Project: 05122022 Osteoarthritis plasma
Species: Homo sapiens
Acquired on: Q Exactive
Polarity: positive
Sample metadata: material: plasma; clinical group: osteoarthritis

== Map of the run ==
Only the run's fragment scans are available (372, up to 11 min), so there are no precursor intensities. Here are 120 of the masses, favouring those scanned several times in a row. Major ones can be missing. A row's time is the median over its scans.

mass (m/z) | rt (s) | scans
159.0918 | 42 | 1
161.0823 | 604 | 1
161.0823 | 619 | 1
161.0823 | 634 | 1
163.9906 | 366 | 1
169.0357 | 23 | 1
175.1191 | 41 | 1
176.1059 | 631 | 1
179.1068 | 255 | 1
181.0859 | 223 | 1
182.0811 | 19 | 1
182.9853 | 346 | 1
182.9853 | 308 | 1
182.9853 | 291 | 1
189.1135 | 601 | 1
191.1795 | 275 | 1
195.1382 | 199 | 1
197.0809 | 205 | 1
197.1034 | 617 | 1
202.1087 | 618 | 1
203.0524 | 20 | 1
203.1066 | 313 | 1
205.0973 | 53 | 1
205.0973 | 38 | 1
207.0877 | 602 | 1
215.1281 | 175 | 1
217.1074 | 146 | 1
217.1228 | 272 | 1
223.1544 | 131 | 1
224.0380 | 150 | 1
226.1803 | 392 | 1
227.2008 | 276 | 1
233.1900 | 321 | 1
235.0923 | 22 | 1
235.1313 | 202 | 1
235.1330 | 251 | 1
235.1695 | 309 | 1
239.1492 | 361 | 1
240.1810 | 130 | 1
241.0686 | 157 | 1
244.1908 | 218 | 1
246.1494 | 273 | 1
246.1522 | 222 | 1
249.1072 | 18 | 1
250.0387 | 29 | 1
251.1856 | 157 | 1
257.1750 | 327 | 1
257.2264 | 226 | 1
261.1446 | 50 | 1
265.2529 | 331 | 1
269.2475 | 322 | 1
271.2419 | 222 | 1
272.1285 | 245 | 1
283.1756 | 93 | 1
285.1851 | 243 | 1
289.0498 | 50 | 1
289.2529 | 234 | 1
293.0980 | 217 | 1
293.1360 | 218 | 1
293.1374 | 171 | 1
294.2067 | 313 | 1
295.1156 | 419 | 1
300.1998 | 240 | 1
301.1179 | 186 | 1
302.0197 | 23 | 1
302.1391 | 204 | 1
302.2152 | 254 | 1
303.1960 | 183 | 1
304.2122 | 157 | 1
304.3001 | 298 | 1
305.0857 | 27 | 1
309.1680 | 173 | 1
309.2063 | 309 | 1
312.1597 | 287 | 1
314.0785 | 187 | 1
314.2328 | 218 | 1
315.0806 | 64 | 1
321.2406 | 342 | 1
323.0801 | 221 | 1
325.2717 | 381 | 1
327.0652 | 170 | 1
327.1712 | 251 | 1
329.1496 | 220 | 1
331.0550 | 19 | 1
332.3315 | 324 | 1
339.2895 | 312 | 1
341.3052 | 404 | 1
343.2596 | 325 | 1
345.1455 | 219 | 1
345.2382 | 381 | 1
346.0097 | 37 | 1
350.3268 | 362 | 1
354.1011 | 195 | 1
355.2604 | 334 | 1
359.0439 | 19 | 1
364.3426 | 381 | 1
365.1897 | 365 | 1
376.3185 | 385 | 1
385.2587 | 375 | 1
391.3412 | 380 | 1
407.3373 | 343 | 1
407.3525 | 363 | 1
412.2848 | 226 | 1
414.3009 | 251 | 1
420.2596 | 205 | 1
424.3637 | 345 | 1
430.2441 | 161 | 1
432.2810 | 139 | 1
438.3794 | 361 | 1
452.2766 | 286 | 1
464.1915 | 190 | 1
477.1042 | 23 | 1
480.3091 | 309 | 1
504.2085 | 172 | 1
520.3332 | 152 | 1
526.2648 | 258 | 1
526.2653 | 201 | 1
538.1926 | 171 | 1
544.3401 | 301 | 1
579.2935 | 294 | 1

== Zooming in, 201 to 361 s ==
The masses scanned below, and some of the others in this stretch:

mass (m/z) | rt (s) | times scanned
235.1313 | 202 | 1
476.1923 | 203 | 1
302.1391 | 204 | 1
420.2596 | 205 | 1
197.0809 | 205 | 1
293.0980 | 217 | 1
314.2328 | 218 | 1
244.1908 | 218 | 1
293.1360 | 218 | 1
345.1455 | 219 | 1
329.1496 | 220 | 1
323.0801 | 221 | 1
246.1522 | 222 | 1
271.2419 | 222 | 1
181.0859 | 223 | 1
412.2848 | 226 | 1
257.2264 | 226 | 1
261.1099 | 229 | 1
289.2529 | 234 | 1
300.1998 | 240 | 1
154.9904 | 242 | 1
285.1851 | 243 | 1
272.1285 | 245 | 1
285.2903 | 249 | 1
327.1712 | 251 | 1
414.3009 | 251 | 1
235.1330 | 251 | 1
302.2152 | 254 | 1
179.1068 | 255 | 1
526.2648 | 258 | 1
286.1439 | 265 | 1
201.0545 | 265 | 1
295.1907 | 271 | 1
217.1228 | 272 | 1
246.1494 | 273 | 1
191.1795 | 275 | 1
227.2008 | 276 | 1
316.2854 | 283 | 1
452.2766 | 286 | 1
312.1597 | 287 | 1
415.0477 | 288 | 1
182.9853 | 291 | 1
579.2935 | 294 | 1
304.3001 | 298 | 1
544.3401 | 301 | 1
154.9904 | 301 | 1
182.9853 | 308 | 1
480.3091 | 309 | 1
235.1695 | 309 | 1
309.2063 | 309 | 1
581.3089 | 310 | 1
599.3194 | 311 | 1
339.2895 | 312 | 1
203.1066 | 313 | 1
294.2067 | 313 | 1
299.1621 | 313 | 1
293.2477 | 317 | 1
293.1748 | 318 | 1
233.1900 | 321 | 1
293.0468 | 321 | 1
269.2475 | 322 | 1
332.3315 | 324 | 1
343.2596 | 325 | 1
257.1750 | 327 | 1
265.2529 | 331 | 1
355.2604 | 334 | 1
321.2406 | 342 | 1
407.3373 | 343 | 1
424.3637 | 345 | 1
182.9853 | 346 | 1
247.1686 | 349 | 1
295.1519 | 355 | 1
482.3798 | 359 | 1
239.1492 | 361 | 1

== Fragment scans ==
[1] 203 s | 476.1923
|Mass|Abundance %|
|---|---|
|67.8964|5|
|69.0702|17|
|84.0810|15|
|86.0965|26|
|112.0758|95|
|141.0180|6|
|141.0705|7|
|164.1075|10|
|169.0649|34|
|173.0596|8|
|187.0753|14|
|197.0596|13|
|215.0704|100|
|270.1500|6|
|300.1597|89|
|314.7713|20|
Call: Likely formula C24H29NO9 ([M+H]+, ion C24H30NO9+).
Fragment ions:
m/z 69.0702 C5H9+
m/z 84.0810 C5H10N+
m/z 86.0965 C5H12N+
m/z 112.0758 C6H10NO+
m/z 141.0180 C6H5O4+
m/z 141.0705 C11H9+
m/z 164.1075 C10H14NO+
m/z 169.0649 C12H9O+
m/z 173.0596 C11H9O2+
m/z 187.0753 C12H11O2+
m/z 197.0596 C13H9O2+
m/z 215.0704 C13H11O3+
m/z 270.1500 C17H20NO2+
m/z 300.1597 C18H22NO3+

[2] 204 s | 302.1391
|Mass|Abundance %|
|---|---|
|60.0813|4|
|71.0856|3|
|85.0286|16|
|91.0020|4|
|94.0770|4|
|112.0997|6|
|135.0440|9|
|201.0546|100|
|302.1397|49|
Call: Ion formula C17H20NO4+; adduct and structure open.
Fragment ions:
m/z 85.0286 C4H5O2+
m/z 135.0440 C8H7O2+
m/z 201.0546 C12H9O3+
m/z 302.1397 C17H20NO4+ (precursor)

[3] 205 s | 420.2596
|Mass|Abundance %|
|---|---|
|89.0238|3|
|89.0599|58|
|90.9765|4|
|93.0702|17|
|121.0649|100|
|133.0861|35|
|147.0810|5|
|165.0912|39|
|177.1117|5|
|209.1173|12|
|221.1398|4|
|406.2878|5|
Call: Ion formula C20H38NO8+; adduct and structure open. Class: Phenol ethers.
Fragment ions:
m/z 89.0599 C4H9O2+
m/z 93.0702 C7H9+
m/z 121.0649 C8H9O+
m/z 133.0861 C6H13O3+
m/z 147.0810 C10H11O+
m/z 165.0912 C10H13O2+
m/z 177.1117 C8H17O4+
m/z 209.1173 C12H17O3+

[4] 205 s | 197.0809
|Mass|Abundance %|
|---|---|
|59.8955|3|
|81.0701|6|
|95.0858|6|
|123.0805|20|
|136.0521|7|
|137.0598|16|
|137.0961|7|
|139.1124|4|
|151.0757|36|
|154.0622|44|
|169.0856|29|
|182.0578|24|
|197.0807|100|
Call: Likely formula C10H12O4 ([M+H]+, ion C10H13O4+).
Fragment ions:
m/z 81.0701 C6H9+
m/z 95.0858 C7H11+
m/z 123.0805 C8H11O+
m/z 136.0521 C8H8O2+•
m/z 137.0598 C8H9O2+
m/z 151.0757 C9H11O2+
m/z 154.0622 C8H10O3+•
m/z 169.0856 C9H13O3+
m/z 182.0578 C9H10O4+•
m/z 197.0807 C10H13O4+ (precursor)
Structure candidates for C10H12O4 [M+H]+, most likely first:
2,6-dimethoxy-3,5-dimethylcyclohexa-2,5-diene-1,4-dione, COC1=C(C)C(=O)C(C)=C(OC)C1=O (7%)
Aurantiogliocladin, COC1=C(OC)C(=O)C(C)=C(C)C1=O (5%)
4,5-dimethoxy-3,6-dimethylcyclohexa-3,5-diene-1,2-dione, COC1=C(C)C(=O)C(=O)C(C)=C1OC (4%)
not listed (84%)

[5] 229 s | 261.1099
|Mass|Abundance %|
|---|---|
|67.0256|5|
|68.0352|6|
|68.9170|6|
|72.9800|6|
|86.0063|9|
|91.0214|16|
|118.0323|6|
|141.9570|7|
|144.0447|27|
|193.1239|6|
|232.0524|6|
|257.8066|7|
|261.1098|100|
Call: Ion formula C13H18NaO4+; adduct and structure open. Another ion of the same compound would help confirm this.

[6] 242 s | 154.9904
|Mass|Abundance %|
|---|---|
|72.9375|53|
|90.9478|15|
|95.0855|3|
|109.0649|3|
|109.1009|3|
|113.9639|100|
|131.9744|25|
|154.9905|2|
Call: Likely inorganic or metal-containing ion.

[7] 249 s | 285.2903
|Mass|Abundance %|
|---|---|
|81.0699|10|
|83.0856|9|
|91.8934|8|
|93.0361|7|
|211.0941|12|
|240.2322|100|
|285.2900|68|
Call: Likely formula C17H36N2O ([M+H]+, ion C17H37N2O+).
Fragment ions:
m/z 81.0699 C6H9+
m/z 83.0856 C6H11+
m/z 240.2322 C15H30NO+
m/z 285.2900 C17H37N2O+ (precursor)
Structure candidates for C17H36N2O [M+H]+, most likely first:
N-[3-(Dimethylamino)propyl]dodecanamide, CCCCCCCCCCCC(=O)NCCCN(C)C (16%)
N-[2-(dimethylamino)ethyl]tridecanamide, CCCCCCCCCCCCC(=O)NCCN(C)C (7%)
not listed (77%)

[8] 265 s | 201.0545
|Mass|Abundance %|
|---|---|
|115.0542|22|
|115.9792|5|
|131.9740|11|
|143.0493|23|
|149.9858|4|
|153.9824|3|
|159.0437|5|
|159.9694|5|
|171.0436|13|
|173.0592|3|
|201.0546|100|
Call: Likely Piperic Acid, O=C(O)C=CC=Cc1ccc2c(c1)OCO2 (C12H10O4, [M+H-H2O]+). Class: Benzodioxoles.
Fragment ions:
m/z 115.0542 C9H7+
m/z 143.0493 C10H7O+
m/z 159.0437 C10H7O2+
m/z 171.0436 C11H7O2+
m/z 173.0592 C11H9O2+
m/z 201.0546 C12H9O3+ (precursor)
Structure candidates, most likely first:
Piperic Acid, O=C(O)C=CC=Cc1ccc2c(c1)OCO2 as [M+H-H2O]+ (71%)
4-(1,3-benzodioxol-5-ylmethylidene)cyclobut-2-en-1-one, O=C1C=CC1=Cc1ccc2c(c1)OCO2 as [M+H]+ (4%)
not listed (25%)

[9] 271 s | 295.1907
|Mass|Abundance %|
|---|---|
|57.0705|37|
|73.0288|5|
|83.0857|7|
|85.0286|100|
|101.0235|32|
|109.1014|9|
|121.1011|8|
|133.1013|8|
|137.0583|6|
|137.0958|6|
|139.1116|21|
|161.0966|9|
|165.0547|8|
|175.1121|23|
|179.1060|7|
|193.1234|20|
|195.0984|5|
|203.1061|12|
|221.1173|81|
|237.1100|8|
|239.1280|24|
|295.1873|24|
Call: Likely formula C17H26O4 ([M+H]+, ion C17H27O4+).
Fragment ions:
m/z 57.0705 C4H9+
m/z 73.0288 C3H5O2+
m/z 83.0857 C6H11+
m/z 85.0286 C4H5O2+
m/z 101.0235 C4H5O3+
m/z 109.1014 C8H13+
m/z 121.1011 C9H13+
m/z 133.1013 C10H13+
m/z 137.0958 C9H13O+
m/z 139.1116 C9H15O+
m/z 161.0966 C11H13O+
m/z 165.0547 C9H9O3+
m/z 175.1121 C12H15O+
m/z 179.1060 C11H15O2+
m/z 193.1234 C12H17O2+
m/z 221.1173 C13H17O3+
m/z 239.1280 C13H19O4+
m/z 295.1873 C17H27O4+ (precursor)

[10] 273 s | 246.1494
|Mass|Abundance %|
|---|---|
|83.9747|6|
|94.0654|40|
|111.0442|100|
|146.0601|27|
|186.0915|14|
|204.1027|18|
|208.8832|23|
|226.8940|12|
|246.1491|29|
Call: Likely formula C15H19NO2 ([M+H]+, ion C15H20NO2+).
Fragment ions:
m/z 94.0654 C6H8N+
m/z 111.0442 C6H7O2+
m/z 146.0601 C9H8NO+
m/z 186.0915 C12H12NO+
m/z 204.1027 C12H14NO2+
m/z 246.1491 C15H20NO2+ (precursor)

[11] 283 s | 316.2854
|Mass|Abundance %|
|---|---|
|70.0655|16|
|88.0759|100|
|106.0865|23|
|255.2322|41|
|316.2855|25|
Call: Likely N,N-bis(2-hydroxyethyl)tetradecanamide, CCCCCCCCCCCCCC(=O)N(CCO)CCO or a close isomer (C18H37NO3, [M+H]+).
Fragment ions:
m/z 70.0655 C4H8N+
m/z 88.0759 C4H10NO+
m/z 106.0865 C4H12NO2+
m/z 255.2322 C16H31O2+
m/z 316.2855 C18H38NO3+ (precursor)

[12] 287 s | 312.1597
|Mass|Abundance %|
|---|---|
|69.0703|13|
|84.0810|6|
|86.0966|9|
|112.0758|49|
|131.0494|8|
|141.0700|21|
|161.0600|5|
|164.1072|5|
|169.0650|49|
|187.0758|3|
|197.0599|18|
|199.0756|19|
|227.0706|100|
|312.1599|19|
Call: Likely Piperettine, O=C(C=CC=CC=Cc1ccc2c(c1)OCO2)N1CCCCC1 (C19H21NO3, [M+H]+). Class: Benzodioxoles.
Fragment ions:
m/z 69.0703 C5H9+
m/z 84.0810 C5H10N+ tetrahydropyridinium (piperidine type)
m/z 86.0966 C5H12N+ from *N1CCCCC1
m/z 112.0758 C6H10NO+ from *C(=O)N1CCCCC1
m/z 131.0494 C9H7O+
m/z 141.0700 C11H9+
m/z 161.0600 C10H9O2+
m/z 164.1072 C10H14NO+ from *C=CC=CC(=O)N1CCCCC1
m/z 169.0650 C12H9O+
m/z 197.0599 C13H9O2+
m/z 199.0756 C13H11O2+ from *C=CC=CC=Cc1ccc2c(c1)OCO2
m/z 227.0706 C14H11O3+ from *C(=O)C=CC=CC=Cc1ccc2c(c1)OCO2
m/z 312.1599 C19H22NO3+ (precursor)
Structure candidates for C19H21NO3 [M+H]+, most likely first:
Piperettine, O=C(C=CC=CC=Cc1ccc2c(c1)OCO2)N1CCCCC1 (72%)
not listed (28%)

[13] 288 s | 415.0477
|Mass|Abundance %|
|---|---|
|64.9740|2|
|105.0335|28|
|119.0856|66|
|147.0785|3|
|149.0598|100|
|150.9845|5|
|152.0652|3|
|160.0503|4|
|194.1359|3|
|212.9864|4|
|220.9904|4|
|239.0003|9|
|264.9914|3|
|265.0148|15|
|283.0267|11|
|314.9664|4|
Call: Low-mass fragments fit 119.0856 C9H11+. Candidate ion formulas, none certain: C15H16ClN4O6S+ 0.25. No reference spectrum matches.

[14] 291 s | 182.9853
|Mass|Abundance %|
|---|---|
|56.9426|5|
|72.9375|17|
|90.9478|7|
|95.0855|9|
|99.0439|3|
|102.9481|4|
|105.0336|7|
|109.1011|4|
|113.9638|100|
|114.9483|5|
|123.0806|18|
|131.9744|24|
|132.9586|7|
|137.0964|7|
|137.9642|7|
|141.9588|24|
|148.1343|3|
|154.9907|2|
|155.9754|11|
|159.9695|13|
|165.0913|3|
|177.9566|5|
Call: Likely inorganic or metal-containing ion.

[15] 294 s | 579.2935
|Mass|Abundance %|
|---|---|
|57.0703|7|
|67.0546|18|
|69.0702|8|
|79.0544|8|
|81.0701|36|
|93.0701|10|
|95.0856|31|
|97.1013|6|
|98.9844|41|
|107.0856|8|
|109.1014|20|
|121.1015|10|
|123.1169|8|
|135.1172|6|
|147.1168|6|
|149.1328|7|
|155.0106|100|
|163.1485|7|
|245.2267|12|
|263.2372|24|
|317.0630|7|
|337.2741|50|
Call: Best ion formula, uncertain: C27H48O11P+.
Fragment ions:
m/z 57.0703 C4H9+
m/z 67.0546 C5H7+
m/z 69.0702 C5H9+
m/z 79.0544 C6H7+
m/z 81.0701 C6H9+
m/z 93.0701 C7H9+
m/z 95.0856 C7H11+
m/z 97.1013 C7H13+
m/z 98.9844 H4O4P+
m/z 107.0856 C8H11+
m/z 109.1014 C8H13+
m/z 121.1015 C9H13+
m/z 123.1169 C9H15+
m/z 135.1172 C10H15+
m/z 147.1168 C11H15+
m/z 149.1328 C11H17+
m/z 155.0106 C3H8O5P+
m/z 163.1485 C12H19+
m/z 245.2267 C18H29+
m/z 263.2372 C18H31O+
m/z 317.0630 C9H18O10P+
m/z 337.2741 C21H37O3+

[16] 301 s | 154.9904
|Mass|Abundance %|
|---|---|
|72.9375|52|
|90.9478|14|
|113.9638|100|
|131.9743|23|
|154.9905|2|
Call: Likely inorganic or metal-containing ion.

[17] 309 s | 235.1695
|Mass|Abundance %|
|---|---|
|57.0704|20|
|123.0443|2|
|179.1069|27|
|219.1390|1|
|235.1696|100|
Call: Likely 3,5-Ditert-butyl-4-hydroxybenzaldehyde, CC(C)(C)c1cc(C=O)cc(C(C)(C)C)c1O (C15H22O2, [M+H]+).
Fragment ions:
m/z 57.0704 C4H9+ from *C(C)(C)C
m/z 123.0443 C7H7O2+
m/z 179.1069 C11H15O2+ from *c1cc(C=O)cc(C(C)(C)C)c1O
m/z 235.1696 C15H23O2+ (precursor)
Structure candidates for C15H22O2 [M+H]+, most likely first:
3,5-Ditert-butyl-4-hydroxybenzaldehyde, CC(C)(C)c1cc(C=O)cc(C(C)(C)C)c1O (88%)
3,5-Di-tert-butylsalicylaldehyde, CC(C)(C)c1cc(C=O)c(O)c(C(C)(C)C)c1 (6%)
not listed (6%)

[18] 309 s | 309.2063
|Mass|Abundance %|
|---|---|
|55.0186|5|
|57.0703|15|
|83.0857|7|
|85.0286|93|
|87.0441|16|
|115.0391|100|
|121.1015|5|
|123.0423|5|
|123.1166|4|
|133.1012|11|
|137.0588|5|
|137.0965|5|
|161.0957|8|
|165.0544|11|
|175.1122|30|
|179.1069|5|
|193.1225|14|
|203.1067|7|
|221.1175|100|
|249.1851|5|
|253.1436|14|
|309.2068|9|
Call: Likely formula C18H28O4 ([M+H]+, ion C18H29O4+).
Fragment ions:
m/z 55.0186 C3H3O+
m/z 57.0703 C4H9+
m/z 83.0857 C6H11+
m/z 85.0286 C4H5O2+
m/z 87.0441 C4H7O2+
m/z 115.0391 C5H7O3+
m/z 121.1015 C9H13+
m/z 123.1166 C9H15+
m/z 133.1012 C10H13+
m/z 137.0965 C9H13O+
m/z 161.0957 C11H13O+
m/z 165.0544 C9H9O3+
m/z 175.1122 C12H15O+
m/z 179.1069 C11H15O2+
m/z 193.1225 C12H17O2+
m/z 221.1175 C13H17O3+
m/z 249.1851 C16H25O2+
m/z 253.1436 C14H21O4+
m/z 309.2068 C18H29O4+ (precursor)

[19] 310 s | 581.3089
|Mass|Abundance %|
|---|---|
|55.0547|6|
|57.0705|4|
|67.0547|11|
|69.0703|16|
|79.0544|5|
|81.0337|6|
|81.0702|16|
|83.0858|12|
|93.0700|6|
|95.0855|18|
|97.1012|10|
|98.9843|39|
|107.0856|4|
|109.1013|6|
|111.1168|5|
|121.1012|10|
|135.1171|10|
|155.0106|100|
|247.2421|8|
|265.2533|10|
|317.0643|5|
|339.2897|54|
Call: A weak lead: LPI 18:1, C27H51O12P, [M+H-H2O]+.
Fragment ions:
m/z 55.0547 C4H7+
m/z 57.0705 C4H9+
m/z 67.0547 C5H7+
m/z 69.0703 C5H9+
m/z 79.0544 C6H7+
m/z 81.0337 C5H5O+
m/z 81.0702 C6H9+
m/z 83.0858 C6H11+
m/z 93.0700 C7H9+
m/z 95.0855 C7H11+
m/z 97.1012 C7H13+
m/z 98.9843 H4O4P+
m/z 107.0856 C8H11+
m/z 109.1013 C8H13+
m/z 111.1168 C8H15+
m/z 121.1012 C9H13+
m/z 135.1171 C10H15+
m/z 155.0106 C3H8O5P+
m/z 247.2421 C18H31+
m/z 265.2533 C18H33O+
m/z 317.0643 C9H18O10P+
m/z 339.2897 C21H39O3+

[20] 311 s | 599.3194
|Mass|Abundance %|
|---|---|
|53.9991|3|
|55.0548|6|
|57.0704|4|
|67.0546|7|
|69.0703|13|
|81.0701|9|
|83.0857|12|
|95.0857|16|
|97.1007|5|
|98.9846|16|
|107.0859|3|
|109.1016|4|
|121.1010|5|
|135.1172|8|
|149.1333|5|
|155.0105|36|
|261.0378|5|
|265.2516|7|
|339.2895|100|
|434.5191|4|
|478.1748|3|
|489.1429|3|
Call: Comes out with scan 19, and together they fit one molecule, C27H51O12P, as [M+H-H2O]+ there and [M+H]+ here. Lipid LPI 18:1 (C27H51O12P, [M+H]+); chains and positions are not fixed.
Fragment ions:
m/z 55.0548 C4H7+
m/z 57.0704 C4H9+
m/z 67.0546 C5H7+
m/z 69.0703 C5H9+
m/z 81.0701 C6H9+
m/z 83.0857 C6H11+
m/z 95.0857 C7H11+
m/z 97.1007 C7H13+
m/z 98.9846 H4O4P+
m/z 109.1016 C8H13+
m/z 121.1010 C9H13+
m/z 135.1172 C10H15+
m/z 149.1333 C11H17+
m/z 155.0105 C3H8O5P+
m/z 261.0378 C6H14O9P+
m/z 339.2895 C21H39O3+

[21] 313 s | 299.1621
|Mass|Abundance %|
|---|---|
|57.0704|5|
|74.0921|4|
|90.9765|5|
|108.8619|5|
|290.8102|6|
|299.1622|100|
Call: Ion formula C17H24NaO3+; adduct and structure open. Another ion of the same compound would help confirm this.

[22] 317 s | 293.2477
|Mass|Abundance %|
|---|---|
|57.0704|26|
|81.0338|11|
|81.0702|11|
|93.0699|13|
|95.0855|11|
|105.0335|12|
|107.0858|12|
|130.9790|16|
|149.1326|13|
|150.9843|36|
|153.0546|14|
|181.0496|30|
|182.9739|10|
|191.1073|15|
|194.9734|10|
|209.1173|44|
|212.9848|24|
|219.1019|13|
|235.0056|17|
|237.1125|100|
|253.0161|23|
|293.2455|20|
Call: Best ion formula, uncertain: C19H33O2+. The call may need more than this one scan. Much of the strong signal is not assigned to this ion.

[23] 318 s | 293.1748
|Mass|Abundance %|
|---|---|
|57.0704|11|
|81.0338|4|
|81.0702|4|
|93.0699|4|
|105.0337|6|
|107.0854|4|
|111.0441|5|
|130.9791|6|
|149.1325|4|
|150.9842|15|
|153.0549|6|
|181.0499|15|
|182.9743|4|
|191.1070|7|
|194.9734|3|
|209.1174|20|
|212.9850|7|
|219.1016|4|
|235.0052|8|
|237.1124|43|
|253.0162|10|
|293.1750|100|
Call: Likely formula C17H24O4 ([M+H]+, ion C17H25O4+). This scan alone may not settle the call.
Fragment ions:
m/z 57.0704 C4H9+
m/z 81.0338 C5H5O+
m/z 81.0702 C6H9+
m/z 93.0699 C7H9+
m/z 105.0337 C7H5O+
m/z 107.0854 C8H11+
m/z 111.0441 C6H7O2+
m/z 149.1325 C11H17+
m/z 153.0549 C8H9O3+
m/z 181.0499 C9H9O4+
m/z 191.1070 C12H15O2+
m/z 209.1174 C12H17O3+
m/z 219.1016 C13H15O3+
m/z 237.1124 C13H17O4+
m/z 293.1750 C17H25O4+ (precursor)

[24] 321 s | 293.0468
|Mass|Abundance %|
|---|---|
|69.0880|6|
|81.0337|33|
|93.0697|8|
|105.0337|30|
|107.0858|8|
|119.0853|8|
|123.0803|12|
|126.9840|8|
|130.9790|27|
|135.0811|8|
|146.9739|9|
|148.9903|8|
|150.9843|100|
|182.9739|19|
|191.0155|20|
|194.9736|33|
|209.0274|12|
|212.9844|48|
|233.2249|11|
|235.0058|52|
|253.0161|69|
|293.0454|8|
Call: Reads as iron adduct ion (FeC13H17O4+).

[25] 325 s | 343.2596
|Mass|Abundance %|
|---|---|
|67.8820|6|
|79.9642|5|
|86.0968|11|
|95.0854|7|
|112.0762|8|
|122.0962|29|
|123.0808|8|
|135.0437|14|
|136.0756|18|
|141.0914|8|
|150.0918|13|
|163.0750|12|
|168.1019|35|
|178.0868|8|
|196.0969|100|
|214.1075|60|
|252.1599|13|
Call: Likely formula C18H31NO4 ([M+NH4]+, ion C18H35N2O4+).
Fragment ions:
m/z 86.0968 C5H12N+
m/z 95.0854 C7H11+
m/z 112.0762 C6H10NO+
m/z 122.0962 C8H12N+
m/z 123.0808 C8H11O+
m/z 135.0437 C8H7O2+
m/z 136.0756 C8H10NO+
m/z 141.0914 C8H13O2+
m/z 150.0918 C9H12NO+
m/z 163.0750 C10H11O2+
m/z 168.1019 C9H14NO2+
m/z 178.0868 C10H12NO2+
m/z 214.1075 C10H16NO4+

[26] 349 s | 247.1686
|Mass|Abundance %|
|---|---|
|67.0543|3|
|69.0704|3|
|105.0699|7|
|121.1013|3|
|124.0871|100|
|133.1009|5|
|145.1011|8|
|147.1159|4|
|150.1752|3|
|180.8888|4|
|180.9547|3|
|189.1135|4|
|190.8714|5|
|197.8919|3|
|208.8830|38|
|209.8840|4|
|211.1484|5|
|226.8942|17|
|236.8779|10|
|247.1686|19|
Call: The ion at 124.0871 would be the monomer if this is a proton-bound dimer. Low-mass fragments fit 145.1011 C11H13+, 124.0871 C6H10N3+, 105.0699 C8H9+. No formula scored well. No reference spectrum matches.

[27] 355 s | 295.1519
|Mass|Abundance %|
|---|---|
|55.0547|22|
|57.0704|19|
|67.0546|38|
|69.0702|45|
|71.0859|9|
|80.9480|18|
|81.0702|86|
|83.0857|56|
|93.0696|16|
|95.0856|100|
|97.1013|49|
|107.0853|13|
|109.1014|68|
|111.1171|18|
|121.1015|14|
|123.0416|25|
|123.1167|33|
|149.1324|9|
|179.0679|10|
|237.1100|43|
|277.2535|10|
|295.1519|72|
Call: Low-mass fragments fit 149.1324 C11H17+, 123.1167 C9H15+, 121.1015 C9H13+, 111.1171 C8H15+, 109.1014 C8H13+, 107.0853 C8H11+, 97.1013 C7H13+, 95.0856 C7H11+, 93.0696 C7H9+, 83.0857 C6H11+, 81.0702 C6H9+, 71.0859 C5H11+, 69.0702 C5H9+, 67.0546 C5H7+, 57.0704 C4H9+, 55.0547 C4H7+. Candidate ion formulas, none certain: C14H22F3O3+ 0.22; C14H24NaO5+ 0.11. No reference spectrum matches.

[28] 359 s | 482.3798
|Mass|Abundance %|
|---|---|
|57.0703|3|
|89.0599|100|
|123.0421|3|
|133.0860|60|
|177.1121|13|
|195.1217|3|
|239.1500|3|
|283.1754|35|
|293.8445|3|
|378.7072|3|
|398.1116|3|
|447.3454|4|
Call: Low-mass fragments fit 133.0860 C6H13O3+, 89.0599 C4H9O2+. Commonly read as 133.0860 (polyethylene glycol unit), 89.0599 (polyethylene glycol unit), though other structures fit. No formula scored well. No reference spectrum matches.

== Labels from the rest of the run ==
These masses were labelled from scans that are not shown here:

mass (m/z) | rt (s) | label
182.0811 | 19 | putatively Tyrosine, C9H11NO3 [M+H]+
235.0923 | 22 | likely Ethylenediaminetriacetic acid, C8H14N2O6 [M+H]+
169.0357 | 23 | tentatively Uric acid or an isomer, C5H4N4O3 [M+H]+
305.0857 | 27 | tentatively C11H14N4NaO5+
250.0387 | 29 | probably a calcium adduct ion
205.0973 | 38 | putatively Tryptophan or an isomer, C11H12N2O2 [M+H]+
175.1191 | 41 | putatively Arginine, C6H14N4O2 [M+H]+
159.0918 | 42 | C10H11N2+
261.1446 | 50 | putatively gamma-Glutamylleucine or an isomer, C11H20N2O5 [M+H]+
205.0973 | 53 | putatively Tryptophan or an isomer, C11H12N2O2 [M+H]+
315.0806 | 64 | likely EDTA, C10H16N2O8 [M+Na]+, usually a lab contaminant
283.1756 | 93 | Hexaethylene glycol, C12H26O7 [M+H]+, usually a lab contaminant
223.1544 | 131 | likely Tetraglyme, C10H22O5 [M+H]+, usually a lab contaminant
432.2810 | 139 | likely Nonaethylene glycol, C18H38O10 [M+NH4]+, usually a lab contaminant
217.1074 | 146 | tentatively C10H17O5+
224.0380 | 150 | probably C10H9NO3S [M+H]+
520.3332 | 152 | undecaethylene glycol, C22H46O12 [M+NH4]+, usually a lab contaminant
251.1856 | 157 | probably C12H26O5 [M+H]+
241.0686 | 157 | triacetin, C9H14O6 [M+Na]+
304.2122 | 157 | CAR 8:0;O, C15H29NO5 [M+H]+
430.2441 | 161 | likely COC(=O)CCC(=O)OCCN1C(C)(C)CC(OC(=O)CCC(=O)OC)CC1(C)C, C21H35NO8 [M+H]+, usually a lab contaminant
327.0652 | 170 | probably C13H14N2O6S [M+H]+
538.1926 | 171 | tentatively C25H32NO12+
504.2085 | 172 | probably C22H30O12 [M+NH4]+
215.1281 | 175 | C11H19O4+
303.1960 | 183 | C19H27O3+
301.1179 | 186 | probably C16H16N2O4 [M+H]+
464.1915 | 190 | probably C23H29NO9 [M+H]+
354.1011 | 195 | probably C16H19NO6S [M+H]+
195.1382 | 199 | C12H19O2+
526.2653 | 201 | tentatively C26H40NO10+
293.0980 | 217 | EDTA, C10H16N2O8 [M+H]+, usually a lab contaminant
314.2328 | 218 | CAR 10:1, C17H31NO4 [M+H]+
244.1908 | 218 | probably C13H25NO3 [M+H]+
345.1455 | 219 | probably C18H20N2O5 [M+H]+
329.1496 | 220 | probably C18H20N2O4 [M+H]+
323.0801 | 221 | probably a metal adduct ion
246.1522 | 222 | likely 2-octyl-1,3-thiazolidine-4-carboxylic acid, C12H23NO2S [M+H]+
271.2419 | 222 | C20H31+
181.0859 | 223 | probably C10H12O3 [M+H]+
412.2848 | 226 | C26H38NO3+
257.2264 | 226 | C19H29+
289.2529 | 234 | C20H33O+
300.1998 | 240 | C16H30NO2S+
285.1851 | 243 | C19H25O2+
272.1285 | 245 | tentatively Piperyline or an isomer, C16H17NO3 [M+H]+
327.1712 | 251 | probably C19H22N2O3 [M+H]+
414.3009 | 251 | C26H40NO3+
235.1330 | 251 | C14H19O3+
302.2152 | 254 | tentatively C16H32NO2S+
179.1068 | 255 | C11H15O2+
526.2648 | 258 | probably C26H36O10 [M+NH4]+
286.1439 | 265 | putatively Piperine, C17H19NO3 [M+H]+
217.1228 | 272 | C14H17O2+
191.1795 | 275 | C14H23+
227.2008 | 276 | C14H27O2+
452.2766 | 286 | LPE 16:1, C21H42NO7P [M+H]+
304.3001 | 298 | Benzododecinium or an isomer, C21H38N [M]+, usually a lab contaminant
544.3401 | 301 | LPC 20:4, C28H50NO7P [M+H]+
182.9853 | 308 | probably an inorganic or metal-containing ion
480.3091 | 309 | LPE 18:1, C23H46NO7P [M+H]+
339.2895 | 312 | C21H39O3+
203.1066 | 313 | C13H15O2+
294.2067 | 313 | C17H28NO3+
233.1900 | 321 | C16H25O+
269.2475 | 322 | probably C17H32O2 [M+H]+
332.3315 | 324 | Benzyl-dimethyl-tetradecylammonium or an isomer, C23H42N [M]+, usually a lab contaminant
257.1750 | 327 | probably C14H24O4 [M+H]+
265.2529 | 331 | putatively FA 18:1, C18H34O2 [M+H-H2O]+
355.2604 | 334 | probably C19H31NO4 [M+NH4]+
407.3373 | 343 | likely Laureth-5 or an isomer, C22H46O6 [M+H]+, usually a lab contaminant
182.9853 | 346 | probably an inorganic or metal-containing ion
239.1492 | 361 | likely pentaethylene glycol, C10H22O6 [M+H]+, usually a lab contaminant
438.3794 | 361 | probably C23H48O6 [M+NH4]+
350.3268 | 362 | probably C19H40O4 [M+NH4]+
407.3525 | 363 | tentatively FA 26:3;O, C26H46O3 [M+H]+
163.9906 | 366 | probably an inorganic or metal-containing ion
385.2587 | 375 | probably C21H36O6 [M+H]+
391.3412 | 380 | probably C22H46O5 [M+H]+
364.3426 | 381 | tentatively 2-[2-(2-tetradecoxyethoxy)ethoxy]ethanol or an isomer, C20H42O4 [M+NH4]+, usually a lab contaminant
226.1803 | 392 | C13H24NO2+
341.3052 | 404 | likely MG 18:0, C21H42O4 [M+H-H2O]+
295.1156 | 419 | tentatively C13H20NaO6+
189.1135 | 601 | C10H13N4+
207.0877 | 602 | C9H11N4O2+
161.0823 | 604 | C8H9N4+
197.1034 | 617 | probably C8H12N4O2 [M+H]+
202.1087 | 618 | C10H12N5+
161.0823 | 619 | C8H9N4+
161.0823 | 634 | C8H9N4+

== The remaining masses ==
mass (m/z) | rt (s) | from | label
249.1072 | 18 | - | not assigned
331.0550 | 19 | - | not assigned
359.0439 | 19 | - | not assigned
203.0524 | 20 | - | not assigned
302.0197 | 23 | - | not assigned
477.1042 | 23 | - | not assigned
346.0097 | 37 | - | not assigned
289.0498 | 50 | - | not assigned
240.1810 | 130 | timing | probably [M+NH4]+ of the molecule that gives 223.1544 (likely Tetraglyme), usually a lab contaminant
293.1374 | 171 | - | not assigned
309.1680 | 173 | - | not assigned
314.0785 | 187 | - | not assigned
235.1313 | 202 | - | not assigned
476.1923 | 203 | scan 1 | probably C24H29NO9 [M+H]+
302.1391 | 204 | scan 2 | C17H20NO4+
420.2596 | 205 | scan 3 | C20H38NO8+
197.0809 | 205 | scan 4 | probably C10H12O4 [M+H]+
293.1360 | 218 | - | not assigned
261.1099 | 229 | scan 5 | probably C13H18NaO4+
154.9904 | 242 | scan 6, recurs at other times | probably an inorganic or metal-containing ion (perhaps background, or a peak's tail)
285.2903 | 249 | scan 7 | probably C17H36N2O [M+H]+
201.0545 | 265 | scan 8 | likely Piperic Acid, C12H10O4 [M+H-H2O]+
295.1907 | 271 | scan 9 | probably C17H26O4 [M+H]+
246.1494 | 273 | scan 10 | probably C15H19NO2 [M+H]+
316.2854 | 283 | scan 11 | likely N,N-bis(2-hydroxyethyl)tetradecanamide or an isomer, C18H37NO3 [M+H]+, usually a lab contaminant
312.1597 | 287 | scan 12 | likely Piperettine, C19H21NO3 [M+H]+
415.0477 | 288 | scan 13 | not assigned
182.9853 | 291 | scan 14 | probably an inorganic or metal-containing ion
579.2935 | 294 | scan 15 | tentatively C27H48O11P+
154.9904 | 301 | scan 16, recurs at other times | probably an inorganic or metal-containing ion (perhaps background, or a peak's tail)
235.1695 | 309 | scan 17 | likely 3,5-Ditert-butyl-4-hydroxybenzaldehyde, C15H22O2 [M+H]+, usually a lab contaminant
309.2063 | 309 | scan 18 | probably C18H28O4 [M+H]+
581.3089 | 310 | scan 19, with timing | probably [M+H-H2O]+ of the molecule that gives 599.3194 (LPI 18:1)
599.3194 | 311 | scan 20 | LPI 18:1, C27H51O12P [M+H]+
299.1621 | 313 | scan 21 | probably C17H24NaO3+
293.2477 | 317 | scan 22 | tentatively C19H33O2+ (the spectrum may be mixed)
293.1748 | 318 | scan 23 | probably C17H24O4 [M+H]+
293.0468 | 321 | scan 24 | probably an iron adduct ion
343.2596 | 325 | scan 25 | probably C18H31NO4 [M+NH4]+
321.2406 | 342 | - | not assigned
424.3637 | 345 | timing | probably [M+NH4]+ of the molecule that gives 407.3373 (likely Laureth-5 or an isomer), usually a lab contaminant
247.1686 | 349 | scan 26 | not assigned
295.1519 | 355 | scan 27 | not assigned
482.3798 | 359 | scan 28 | not assigned
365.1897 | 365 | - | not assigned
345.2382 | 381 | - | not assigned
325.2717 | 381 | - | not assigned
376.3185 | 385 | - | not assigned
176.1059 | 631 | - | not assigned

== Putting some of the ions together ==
- At 131 s, 2 masses probably come from one molecule, likely Tetraglyme (C10H22O5), usually a lab contaminant: 223.1544 [M+H]+ and 240.1810 [M+NH4]+.
- At 311 s, 2 masses probably come from one molecule, LPI 18:1 (C27H51O12P): 599.3194 [M+H]+ and 581.3089 [M+H-H2O]+.
- At 343 s, 2 masses probably come from one molecule, likely Laureth-5 or an isomer (C22H46O6), usually a lab contaminant: 407.3373 [M+H]+ and 424.3637 [M+NH4]+.